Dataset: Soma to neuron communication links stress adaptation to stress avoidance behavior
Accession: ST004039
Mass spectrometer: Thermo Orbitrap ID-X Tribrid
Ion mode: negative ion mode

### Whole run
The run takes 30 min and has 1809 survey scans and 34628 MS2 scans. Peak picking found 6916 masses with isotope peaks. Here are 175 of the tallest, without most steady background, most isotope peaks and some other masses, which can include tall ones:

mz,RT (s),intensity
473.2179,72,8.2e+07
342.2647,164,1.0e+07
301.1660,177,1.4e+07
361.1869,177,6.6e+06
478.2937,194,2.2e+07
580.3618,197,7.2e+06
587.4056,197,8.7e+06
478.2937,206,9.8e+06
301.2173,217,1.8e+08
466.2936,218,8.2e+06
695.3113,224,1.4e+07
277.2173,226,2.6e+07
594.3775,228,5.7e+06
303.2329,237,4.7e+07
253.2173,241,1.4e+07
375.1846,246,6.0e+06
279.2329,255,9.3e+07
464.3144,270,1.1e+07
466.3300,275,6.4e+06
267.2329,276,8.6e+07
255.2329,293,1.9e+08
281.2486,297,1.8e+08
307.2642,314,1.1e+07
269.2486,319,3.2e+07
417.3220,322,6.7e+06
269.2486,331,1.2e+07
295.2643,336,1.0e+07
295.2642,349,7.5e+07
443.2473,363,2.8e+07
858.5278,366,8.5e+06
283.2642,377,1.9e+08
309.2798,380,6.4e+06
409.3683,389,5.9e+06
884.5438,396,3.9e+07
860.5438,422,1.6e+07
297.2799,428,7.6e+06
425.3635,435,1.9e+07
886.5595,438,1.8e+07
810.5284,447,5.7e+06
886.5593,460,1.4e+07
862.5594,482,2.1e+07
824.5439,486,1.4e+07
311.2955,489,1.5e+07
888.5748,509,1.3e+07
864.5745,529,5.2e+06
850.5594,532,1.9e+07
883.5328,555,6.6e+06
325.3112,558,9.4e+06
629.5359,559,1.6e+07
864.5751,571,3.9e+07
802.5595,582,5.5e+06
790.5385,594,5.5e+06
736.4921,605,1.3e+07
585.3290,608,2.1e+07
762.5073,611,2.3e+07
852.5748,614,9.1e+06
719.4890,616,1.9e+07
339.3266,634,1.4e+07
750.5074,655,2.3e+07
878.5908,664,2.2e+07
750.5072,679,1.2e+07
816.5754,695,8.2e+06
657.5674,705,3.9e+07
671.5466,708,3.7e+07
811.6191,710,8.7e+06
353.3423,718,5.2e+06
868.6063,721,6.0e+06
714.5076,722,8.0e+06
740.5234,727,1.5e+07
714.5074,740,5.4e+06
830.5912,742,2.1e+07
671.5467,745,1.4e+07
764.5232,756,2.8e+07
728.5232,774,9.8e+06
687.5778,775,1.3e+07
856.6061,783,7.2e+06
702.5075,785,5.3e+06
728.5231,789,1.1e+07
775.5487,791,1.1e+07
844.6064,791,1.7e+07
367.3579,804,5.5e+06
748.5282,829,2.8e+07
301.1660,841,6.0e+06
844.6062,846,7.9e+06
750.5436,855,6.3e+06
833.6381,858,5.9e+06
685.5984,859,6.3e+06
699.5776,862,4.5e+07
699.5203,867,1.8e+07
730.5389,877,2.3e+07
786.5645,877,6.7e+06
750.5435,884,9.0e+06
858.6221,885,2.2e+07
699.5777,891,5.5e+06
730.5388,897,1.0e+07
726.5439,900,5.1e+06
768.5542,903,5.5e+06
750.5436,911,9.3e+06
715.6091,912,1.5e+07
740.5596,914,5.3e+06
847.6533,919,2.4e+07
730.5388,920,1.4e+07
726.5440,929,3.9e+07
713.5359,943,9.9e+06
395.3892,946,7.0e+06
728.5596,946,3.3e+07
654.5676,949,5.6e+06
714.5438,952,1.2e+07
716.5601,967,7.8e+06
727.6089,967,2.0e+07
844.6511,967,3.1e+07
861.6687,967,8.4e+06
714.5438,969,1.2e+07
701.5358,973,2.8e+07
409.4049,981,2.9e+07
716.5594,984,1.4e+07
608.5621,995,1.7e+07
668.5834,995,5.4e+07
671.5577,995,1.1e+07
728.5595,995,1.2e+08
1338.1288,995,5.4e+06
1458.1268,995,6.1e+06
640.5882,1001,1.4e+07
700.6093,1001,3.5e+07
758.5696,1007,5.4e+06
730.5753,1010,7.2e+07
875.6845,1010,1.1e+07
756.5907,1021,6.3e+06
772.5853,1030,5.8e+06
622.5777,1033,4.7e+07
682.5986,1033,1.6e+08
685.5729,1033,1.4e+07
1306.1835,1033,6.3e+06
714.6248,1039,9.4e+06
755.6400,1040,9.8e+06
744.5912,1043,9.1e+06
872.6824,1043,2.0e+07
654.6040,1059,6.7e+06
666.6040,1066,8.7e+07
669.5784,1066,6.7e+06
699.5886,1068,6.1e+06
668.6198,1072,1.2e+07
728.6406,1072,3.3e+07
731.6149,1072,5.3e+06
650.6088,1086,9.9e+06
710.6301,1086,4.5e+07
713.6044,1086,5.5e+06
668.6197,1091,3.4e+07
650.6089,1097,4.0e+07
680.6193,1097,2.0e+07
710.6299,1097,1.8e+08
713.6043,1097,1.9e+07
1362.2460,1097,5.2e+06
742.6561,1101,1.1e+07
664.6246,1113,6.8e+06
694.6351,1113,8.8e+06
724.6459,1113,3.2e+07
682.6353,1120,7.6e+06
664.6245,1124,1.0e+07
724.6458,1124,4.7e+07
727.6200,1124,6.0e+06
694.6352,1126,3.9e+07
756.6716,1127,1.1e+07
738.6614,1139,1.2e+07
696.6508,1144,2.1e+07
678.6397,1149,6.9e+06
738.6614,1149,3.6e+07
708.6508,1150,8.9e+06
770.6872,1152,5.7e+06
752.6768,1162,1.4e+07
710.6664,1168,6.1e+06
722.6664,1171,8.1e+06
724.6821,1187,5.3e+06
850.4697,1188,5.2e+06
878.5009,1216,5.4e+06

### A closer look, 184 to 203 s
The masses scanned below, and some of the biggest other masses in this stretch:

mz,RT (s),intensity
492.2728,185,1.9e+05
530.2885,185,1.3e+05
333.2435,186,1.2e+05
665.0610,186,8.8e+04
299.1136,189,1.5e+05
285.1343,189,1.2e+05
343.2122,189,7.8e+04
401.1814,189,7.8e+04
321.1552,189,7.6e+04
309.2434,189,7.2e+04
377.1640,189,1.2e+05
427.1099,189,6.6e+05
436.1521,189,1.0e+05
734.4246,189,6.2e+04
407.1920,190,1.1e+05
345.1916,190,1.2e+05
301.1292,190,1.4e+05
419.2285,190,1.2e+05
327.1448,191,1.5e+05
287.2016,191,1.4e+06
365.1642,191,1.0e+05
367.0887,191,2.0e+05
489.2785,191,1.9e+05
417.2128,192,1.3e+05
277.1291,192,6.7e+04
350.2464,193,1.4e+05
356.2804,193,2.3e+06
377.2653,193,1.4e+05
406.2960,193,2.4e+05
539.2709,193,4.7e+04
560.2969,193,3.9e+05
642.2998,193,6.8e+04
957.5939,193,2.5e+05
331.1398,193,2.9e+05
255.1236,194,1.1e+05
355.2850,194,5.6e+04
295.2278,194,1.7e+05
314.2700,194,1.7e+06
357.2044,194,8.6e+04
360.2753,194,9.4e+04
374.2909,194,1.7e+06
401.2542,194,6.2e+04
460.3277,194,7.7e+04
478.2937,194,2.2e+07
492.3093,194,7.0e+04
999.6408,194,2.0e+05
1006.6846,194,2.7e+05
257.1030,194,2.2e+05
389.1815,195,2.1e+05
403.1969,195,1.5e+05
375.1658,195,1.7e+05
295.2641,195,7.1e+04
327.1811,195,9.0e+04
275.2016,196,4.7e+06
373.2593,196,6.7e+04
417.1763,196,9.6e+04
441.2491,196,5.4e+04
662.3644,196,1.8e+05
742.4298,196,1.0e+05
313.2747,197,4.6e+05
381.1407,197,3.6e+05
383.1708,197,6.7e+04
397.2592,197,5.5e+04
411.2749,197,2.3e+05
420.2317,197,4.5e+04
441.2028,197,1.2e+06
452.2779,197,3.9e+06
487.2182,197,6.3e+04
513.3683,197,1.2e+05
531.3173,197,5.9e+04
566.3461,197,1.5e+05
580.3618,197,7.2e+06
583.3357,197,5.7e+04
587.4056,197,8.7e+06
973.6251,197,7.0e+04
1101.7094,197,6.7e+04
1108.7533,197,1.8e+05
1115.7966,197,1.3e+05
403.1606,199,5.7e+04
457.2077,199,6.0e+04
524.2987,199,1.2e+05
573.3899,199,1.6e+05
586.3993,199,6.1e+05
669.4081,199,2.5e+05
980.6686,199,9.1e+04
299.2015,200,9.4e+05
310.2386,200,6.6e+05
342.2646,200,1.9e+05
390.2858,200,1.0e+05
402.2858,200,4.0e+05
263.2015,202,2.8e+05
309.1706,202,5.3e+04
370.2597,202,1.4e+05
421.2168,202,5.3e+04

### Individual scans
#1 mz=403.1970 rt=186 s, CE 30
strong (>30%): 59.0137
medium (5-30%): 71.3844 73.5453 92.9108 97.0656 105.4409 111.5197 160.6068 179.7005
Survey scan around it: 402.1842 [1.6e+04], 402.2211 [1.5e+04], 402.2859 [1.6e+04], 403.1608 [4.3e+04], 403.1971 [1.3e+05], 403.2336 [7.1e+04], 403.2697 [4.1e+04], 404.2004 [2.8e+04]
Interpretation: Fragments: 97.0656 C6H9O-, 59.0137 C2H3O2-. The ion is C19H31O9-. Confidence 0.91. The spectrum may be mixed.

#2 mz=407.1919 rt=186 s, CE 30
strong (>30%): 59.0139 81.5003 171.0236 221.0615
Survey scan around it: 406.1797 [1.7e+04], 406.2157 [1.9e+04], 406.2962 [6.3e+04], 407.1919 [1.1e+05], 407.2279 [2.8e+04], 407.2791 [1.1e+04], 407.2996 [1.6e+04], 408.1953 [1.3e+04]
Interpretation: Fragment formulas: 221.0615 C15H9O2-, 59.0139 C2H3O2-. The ion is C18H31O10-. Confidence 0.91.

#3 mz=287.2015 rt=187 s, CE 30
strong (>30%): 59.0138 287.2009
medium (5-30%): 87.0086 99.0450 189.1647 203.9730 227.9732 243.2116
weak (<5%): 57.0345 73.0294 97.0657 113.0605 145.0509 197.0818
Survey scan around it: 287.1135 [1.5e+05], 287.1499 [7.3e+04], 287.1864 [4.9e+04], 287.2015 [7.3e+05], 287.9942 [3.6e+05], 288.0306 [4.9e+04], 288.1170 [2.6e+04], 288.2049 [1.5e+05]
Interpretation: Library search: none. Ranked ion formulas (unconfirmed): C19H27O2- 0.83. The first would be C19H28O2 as [M-H]-. Precursor loses CO2 to 243.2116.

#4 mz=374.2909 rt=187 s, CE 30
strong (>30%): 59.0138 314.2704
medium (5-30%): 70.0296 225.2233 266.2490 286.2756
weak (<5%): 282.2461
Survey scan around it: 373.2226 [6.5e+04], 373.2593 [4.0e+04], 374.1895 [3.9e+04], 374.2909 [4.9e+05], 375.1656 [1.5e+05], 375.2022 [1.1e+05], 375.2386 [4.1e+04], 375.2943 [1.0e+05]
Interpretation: Fragments: 314.2704 C18H36NO3-, 59.0138 C2H3O2-. The ion is C20H40NO5-. Confidence 1.00. Class: Carboxylic acids and derivatives.

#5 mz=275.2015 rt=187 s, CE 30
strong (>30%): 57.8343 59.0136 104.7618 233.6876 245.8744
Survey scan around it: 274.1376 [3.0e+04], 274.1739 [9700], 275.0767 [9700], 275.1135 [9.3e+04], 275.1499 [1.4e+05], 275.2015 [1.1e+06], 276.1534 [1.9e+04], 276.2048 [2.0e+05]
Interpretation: The ion is C18H27O2-. This scan alone may not settle the call. Some main peaks are unassigned, so the spectrum may be mixed.

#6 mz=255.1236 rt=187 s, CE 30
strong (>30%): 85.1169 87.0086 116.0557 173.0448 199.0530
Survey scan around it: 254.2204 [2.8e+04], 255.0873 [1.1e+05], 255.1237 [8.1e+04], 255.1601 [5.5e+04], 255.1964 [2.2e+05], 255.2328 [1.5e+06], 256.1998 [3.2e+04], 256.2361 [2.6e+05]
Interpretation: The ion is C13H19O5-. Confidence 0.90.

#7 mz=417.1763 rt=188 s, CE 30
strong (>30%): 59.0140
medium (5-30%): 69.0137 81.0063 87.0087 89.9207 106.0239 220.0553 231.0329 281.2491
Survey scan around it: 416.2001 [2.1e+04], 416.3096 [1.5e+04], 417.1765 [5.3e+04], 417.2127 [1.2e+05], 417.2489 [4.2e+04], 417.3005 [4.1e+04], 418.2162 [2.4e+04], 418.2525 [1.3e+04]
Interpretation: The ion is C19H29O10-. This scan alone may not settle the call. Confidence 0.96. The spectrum may be mixed.

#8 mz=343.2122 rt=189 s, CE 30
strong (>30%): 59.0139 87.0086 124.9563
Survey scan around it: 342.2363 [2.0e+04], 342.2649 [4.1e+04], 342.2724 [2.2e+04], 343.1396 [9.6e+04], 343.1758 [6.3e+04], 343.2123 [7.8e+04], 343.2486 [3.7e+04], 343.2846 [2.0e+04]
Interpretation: Peaks explained: 87.0086 C3H3O3-, 59.0139 C2H3O2-. The ion is C18H31O6-. Confidence 0.98. The spectrum may be mixed.

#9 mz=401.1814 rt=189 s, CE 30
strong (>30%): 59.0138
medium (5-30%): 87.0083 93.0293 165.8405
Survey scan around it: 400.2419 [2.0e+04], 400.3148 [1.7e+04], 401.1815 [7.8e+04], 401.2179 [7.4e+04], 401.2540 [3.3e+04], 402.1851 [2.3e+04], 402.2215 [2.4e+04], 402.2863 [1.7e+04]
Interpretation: Assigned product ions: 87.0083 C3H3O3-, 59.0138 C2H3O2-. The ion is C19H29O9-. Confidence 0.90.

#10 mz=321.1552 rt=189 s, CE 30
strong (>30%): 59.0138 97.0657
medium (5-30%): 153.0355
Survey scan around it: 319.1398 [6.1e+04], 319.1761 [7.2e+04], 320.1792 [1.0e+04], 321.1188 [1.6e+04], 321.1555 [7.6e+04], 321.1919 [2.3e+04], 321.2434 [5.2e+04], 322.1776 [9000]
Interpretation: Assigned ions: 97.0657 C6H9O-, 59.0138 C2H3O2-. The ion is C14H25O8-. Confidence 0.99.

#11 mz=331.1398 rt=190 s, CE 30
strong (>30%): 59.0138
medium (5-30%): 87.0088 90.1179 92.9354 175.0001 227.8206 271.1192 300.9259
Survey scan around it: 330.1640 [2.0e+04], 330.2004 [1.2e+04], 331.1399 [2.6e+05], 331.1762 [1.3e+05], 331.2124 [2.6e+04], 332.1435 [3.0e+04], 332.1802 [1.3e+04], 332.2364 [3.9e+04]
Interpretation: Peaks explained: 271.1192 C13H19O6-, 59.0138 C2H3O2-. The ion is C15H23O8-. Confidence 0.99.

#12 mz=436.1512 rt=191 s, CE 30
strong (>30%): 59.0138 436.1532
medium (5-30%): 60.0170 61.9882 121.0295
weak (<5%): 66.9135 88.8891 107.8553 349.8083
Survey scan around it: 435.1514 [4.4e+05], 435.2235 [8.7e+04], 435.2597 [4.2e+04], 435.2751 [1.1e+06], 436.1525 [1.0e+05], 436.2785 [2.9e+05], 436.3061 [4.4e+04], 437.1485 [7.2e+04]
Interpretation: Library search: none. Ranked ion formulas (unconfirmed): C23H22N3O6- 0.82. The first would be C23H23N3O6 as [M-H]-. If C23H22N3O6-: peaks explained: 121.0295 C7H5O2-, 59.0138 C2H3O2-. The spectrum may be mixed.

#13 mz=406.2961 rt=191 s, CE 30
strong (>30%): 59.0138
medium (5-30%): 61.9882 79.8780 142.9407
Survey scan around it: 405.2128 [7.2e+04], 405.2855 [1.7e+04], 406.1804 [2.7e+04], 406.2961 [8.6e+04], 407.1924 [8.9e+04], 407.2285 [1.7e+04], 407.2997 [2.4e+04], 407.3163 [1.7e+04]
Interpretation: The ion is C24H40NO4-. Confidence 0.90.

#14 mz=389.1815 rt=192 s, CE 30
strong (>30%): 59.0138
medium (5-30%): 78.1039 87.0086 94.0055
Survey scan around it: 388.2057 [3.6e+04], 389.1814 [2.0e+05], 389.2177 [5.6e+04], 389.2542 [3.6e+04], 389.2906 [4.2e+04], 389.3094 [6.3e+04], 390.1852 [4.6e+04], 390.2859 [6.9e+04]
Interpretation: Peaks explained: 87.0086 C3H3O3-, 59.0138 C2H3O2-. The ion is C18H29O9-. Confidence 0.93.

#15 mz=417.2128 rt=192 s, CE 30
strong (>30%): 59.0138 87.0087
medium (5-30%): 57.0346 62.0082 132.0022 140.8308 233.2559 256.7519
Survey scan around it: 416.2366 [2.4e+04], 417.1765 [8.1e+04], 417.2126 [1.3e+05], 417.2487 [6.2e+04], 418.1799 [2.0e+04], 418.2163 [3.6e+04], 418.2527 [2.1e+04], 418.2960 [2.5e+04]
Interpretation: Fragments: 87.0087 C3H3O3-, 59.0138 C2H3O2-, 57.0346 C3H5O-. The ion is C20H33O9-. Confidence 0.97.

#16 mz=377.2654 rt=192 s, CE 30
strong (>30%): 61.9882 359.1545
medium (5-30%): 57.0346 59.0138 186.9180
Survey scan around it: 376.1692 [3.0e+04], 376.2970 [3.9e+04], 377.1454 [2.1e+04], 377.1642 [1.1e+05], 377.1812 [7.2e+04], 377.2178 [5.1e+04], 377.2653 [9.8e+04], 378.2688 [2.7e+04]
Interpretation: Elutes with scan 4, and together they fit one molecule, C18H37NO3, as [M+CH3COO]- there and [M+NO3]- here. From this scan alone: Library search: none. No confident formula. The spectrum may be mixed.

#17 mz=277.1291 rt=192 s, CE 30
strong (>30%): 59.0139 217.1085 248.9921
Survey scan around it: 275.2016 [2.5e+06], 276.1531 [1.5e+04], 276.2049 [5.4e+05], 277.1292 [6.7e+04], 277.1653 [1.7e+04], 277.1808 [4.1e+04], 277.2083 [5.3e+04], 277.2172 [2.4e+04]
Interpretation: Assigned product ions: 217.1085 C10H17O5-, 59.0139 C2H3O2-. The ion is C12H21O7-. Confidence 0.99.

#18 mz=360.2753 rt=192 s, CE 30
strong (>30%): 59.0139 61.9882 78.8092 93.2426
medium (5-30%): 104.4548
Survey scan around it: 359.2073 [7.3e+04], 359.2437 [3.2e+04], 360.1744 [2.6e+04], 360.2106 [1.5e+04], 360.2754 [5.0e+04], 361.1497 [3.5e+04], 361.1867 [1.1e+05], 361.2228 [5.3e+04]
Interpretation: Appears at about the same time as scan 4, and together they fit one molecule, C18H37NO3, as [M+CH3COO]- there and [M+HCOO]- here. The ion is then C19H38NO5-.

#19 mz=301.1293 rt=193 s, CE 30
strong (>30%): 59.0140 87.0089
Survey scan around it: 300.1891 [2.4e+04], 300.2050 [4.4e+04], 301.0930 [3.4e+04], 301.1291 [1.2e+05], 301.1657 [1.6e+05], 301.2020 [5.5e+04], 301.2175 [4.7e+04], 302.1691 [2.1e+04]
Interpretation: Assigned product ions: 87.0089 C3H3O3-, 59.0140 C2H3O2-. The ion is C14H21O7-. Confidence 0.90.

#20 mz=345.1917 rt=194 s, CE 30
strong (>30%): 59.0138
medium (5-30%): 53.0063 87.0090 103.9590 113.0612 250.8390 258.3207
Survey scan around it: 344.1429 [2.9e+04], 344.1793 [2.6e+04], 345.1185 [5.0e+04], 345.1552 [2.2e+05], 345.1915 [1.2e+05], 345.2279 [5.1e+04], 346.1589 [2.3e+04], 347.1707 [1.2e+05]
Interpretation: Assigned ions: 87.0090 C3H3O3-, 59.0138 C2H3O2-. The ion is C17H29O7-. Confidence 0.97.

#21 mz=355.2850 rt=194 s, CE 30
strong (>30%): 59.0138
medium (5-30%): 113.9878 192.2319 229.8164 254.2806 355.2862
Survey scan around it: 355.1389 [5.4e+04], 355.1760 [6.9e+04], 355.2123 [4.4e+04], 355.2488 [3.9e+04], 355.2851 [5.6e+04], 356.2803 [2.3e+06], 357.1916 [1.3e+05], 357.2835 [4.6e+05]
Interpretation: The ion is C21H39O4-. Confidence 0.97.

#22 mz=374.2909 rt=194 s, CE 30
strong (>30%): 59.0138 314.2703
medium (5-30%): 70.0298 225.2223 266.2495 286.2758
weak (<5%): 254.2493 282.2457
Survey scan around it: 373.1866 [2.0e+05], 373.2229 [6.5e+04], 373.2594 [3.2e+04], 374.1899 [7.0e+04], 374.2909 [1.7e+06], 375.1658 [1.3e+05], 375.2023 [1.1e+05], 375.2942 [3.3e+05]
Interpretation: Assigned ions: 314.2703 C18H36NO3-, 59.0138 C2H3O2-. The ion is C20H40NO5-. Confidence 1.00. Class: Carboxylic acids and derivatives.

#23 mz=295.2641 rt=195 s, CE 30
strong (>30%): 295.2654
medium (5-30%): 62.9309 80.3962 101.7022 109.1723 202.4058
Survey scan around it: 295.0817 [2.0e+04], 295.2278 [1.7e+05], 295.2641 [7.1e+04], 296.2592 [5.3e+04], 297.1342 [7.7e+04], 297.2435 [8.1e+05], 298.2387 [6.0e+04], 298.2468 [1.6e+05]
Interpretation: Ion formula probably C19H35O2-. This scan alone may not settle the call. The spectrum may be mixed.

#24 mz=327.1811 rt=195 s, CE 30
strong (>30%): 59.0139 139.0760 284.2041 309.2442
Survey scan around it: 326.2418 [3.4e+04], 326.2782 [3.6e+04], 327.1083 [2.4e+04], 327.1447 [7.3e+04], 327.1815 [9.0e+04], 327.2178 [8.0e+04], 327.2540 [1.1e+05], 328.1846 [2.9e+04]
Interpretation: Assigned ions: 139.0760 C8H11O2-, 59.0139 C2H3O2-. Ion formula probably C17H27O6-. Confidence 0.66. The spectrum may be mixed.

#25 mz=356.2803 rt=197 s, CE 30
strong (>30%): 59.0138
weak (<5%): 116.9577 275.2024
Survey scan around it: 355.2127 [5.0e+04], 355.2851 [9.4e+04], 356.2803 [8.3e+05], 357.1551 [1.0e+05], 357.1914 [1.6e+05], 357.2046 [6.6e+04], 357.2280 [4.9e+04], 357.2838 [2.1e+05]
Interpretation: C20H38NO4-; most likely C20H39NO4 as [M-H]-. No structure assigned. Confidence 0.73.

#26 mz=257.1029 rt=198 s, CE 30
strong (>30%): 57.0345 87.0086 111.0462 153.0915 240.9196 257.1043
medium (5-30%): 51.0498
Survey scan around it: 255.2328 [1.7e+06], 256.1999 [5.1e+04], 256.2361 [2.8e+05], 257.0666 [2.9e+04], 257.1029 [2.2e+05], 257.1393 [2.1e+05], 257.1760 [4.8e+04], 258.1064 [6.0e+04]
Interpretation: Assigned product ions: 87.0086 C3H3O3-, 57.0345 C3H5O-. Ion formula probably C12H17O6-. Confidence 0.67. The spectrum may be mixed.

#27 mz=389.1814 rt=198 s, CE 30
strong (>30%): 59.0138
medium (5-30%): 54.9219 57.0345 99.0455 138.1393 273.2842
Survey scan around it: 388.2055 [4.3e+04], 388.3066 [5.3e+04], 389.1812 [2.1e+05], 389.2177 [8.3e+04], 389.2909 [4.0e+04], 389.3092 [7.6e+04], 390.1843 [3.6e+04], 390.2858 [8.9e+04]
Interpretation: Peaks explained: 99.0455 C5H7O2-, 59.0138 C2H3O2-. The ion is C18H29O9-. Confidence 0.99.

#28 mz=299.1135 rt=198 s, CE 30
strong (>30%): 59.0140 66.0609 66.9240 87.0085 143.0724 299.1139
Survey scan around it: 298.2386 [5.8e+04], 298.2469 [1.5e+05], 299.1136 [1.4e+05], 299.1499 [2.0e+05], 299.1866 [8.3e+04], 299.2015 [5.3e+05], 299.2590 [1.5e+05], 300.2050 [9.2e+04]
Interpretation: Peaks explained: 87.0085 C3H3O3-, 59.0140 C2H3O2-. Ion formula probably C14H19O7-. Confidence 0.83. The spectrum may be mixed.

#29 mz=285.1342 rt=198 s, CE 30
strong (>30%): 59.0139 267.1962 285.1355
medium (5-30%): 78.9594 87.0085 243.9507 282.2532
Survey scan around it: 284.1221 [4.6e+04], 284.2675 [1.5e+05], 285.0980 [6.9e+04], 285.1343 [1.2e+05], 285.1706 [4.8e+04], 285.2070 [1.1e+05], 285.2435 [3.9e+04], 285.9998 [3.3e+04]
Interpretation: The ion is C14H21O6-. This scan alone may not settle the call. Confidence 0.91. The spectrum may be mixed.

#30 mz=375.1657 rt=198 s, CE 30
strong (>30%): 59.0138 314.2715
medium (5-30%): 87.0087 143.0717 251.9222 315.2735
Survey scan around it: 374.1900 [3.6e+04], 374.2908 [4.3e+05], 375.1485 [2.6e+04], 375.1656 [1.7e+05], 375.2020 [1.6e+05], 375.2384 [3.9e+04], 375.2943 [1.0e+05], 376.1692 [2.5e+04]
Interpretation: The ion is C17H27O9-. This scan alone may not settle the call. Confidence 0.92. The spectrum may be mixed.

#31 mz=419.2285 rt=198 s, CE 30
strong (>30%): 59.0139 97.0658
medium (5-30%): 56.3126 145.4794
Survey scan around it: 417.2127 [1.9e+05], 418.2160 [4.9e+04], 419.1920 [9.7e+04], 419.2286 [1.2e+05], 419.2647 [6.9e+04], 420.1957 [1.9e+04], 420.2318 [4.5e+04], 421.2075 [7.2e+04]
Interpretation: Ion formula probably C20H35O9-. This scan alone may not settle the call. Confidence 0.72. The spectrum may be mixed.

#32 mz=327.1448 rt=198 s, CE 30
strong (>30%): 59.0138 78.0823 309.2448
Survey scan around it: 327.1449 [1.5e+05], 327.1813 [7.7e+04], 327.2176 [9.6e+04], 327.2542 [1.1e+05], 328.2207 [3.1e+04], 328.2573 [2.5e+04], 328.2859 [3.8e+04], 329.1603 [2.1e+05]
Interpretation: Ion formula probably C16H23O7-. The spectrum may be mixed.

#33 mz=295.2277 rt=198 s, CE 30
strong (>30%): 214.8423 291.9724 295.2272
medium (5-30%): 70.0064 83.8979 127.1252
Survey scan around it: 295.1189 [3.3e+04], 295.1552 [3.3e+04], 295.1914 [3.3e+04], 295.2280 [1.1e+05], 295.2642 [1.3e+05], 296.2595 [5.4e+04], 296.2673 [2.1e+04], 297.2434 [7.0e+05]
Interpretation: The ion is C18H31O3-. Another ion of the same compound would help confirm this. The spectrum may be mixed.

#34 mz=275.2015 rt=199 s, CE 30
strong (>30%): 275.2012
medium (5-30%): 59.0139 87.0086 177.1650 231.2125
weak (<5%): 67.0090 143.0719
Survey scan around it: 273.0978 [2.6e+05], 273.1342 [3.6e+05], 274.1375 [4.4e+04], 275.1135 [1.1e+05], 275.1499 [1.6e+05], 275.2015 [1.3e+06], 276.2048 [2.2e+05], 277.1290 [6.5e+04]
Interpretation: Assigned ions: 231.2125 C17H27-, 177.1650 C13H21-, 59.0139 C2H3O2-. C18H27O2-; most likely C18H28O2 as [M-H]-. No structure assigned. Confidence 0.98. Class: Fatty Acyls.

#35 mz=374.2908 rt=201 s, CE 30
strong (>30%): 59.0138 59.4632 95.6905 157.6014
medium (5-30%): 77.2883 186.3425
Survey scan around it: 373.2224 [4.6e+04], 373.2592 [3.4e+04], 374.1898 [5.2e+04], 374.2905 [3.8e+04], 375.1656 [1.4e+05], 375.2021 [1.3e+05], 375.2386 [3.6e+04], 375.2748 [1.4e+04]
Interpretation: The ion is C20H40NO5-. Another ion of the same compound would help confirm this. Some main peaks are unassigned, so the spectrum may be mixed. The spectrum may be mixed.

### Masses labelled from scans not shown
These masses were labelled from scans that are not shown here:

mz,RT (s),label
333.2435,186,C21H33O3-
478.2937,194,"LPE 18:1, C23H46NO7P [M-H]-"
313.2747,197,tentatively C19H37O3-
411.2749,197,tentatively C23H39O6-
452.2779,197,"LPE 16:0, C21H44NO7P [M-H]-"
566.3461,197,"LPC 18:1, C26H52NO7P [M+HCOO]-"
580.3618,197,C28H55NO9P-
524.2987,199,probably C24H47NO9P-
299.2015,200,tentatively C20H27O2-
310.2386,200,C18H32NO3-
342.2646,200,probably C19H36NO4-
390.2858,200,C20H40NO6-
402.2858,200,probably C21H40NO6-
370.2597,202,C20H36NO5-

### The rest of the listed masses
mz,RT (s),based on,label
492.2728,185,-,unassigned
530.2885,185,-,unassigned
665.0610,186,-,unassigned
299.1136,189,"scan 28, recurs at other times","tentatively C14H19O7- (the spectrum may be mixed) (perhaps background, or a peak's tail)"
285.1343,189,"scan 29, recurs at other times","probably C14H21O6- (the spectrum may be mixed) (perhaps background, or a peak's tail)"
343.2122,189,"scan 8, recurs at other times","C18H31O6- (the spectrum may be mixed) (perhaps background, or a peak's tail)"
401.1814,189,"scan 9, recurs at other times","C19H29O9- (perhaps background, or a peak's tail)"
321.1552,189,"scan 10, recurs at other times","C14H25O8- (perhaps background, or a peak's tail)"
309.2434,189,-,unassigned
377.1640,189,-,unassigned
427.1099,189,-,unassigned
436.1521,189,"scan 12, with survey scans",probably an isotope peak of 435.1513
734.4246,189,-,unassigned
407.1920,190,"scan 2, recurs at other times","C18H31O10- (perhaps background, or a peak's tail)"
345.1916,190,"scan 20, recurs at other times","C17H29O7- (perhaps background, or a peak's tail)"
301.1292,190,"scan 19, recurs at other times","C14H21O7- (perhaps background, or a peak's tail)"
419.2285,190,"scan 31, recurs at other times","tentatively C20H35O9- (the spectrum may be mixed) (perhaps background, or a peak's tail)"
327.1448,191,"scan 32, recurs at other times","tentatively C16H23O7- (the spectrum may be mixed) (perhaps background, or a peak's tail)"
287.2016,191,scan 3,unassigned
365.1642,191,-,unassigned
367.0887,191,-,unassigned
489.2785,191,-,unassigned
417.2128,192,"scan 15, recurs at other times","C20H33O9- (perhaps background, or a peak's tail)"
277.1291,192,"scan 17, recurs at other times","C12H21O7- (perhaps background, or a peak's tail)"
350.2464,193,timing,probably [M+Cl]- of the molecule that gives 374.2909 (C18H37NO3)
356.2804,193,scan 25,probably C20H39NO4 [M-H]-
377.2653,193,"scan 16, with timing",probably [M+NO3]- of the molecule that gives 374.2909 (C18H37NO3)
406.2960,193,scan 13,C24H40NO4-
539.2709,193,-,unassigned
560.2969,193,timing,probably [M-H+CH3COONa]- of the molecule that gives 478.2937 (LPE 18:1)
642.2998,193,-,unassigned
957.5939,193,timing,probably [2M-H]- of the molecule that gives 478.2937 (LPE 18:1)
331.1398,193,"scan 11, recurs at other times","C15H23O8- (perhaps background, or a peak's tail)"
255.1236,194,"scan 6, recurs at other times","C13H19O5- (perhaps background, or a peak's tail)"
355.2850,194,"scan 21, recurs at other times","C21H39O4- (perhaps background, or a peak's tail)"
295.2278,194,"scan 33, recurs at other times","probably C18H31O3- (the spectrum may be mixed) (perhaps background, or a peak's tail)"
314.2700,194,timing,probably [M-H]- of the molecule that gives 374.2909 (C18H37NO3)
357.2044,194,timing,probably [M-H+CH3COONa]- of the molecule that gives 275.2016 (C18H28O2)
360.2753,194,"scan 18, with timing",probably [M+HCOO]- of the molecule that gives 374.2909 (C18H37NO3)
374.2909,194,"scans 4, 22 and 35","C20H40NO5-, which with 314.2700, 360.2753, 350.2464 and 377.2653 fits [M+CH3COO]- of C18H37NO3"
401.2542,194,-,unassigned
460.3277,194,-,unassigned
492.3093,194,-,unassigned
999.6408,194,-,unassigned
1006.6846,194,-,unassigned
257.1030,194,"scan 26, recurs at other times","tentatively C12H17O6- (the spectrum may be mixed) (perhaps background, or a peak's tail)"
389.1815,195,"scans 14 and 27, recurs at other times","C18H29O9- (perhaps background, or a peak's tail)"
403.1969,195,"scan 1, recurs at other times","C19H31O9- (the spectrum may be mixed) (perhaps background, or a peak's tail)"
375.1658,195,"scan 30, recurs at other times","probably C17H27O9- (the spectrum may be mixed) (perhaps background, or a peak's tail)"
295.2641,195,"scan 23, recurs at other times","tentatively C19H35O2- (the spectrum may be mixed) (perhaps background, or a peak's tail)"
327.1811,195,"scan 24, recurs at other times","tentatively C17H27O6- (the spectrum may be mixed) (perhaps background, or a peak's tail)"
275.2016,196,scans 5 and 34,probably C18H28O2 [M-H]-
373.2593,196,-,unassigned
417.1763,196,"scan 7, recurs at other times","probably C19H29O10- (the spectrum may be mixed) (perhaps background, or a peak's tail)"
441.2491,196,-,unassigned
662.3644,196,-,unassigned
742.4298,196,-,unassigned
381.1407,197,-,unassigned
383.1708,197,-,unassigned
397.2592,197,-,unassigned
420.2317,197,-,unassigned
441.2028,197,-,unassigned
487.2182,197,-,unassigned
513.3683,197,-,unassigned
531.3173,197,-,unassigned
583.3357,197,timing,probably [M+NO3]- of the molecule that gives 566.3461 (LPC 18:1)
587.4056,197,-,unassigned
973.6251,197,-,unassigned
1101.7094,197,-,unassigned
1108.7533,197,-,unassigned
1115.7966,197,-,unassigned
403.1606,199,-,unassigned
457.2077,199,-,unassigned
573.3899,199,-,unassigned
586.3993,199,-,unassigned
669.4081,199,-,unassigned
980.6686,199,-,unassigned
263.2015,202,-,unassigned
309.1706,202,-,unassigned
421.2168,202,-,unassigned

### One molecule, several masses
- At 194 s, 3 masses probably come from one molecule, LPE 18:1 (C23H46NO7P): 478.2937 [M-H]-, 560.2969 [M-H+CH3COONa]- and 957.5939 [2M-H]-.
- At 194 s, 5 masses probably come from one molecule, C18H37NO3: 374.2909 [M+CH3COO]-, 314.2700 [M-H]-, 360.2753 [M+HCOO]-, 350.2464 [M+Cl]- and 377.2653 [M+NO3]-.
- At 196 s, 2 masses probably come from one molecule, C18H28O2: 275.2016 [M-H]- and 357.2044 [M-H+CH3COONa]-.
- At 197 s, 2 masses probably come from one molecule, LPC 18:1 (C26H52NO7P): 566.3461 [M+HCOO]- and 583.3357 [M+NO3]-.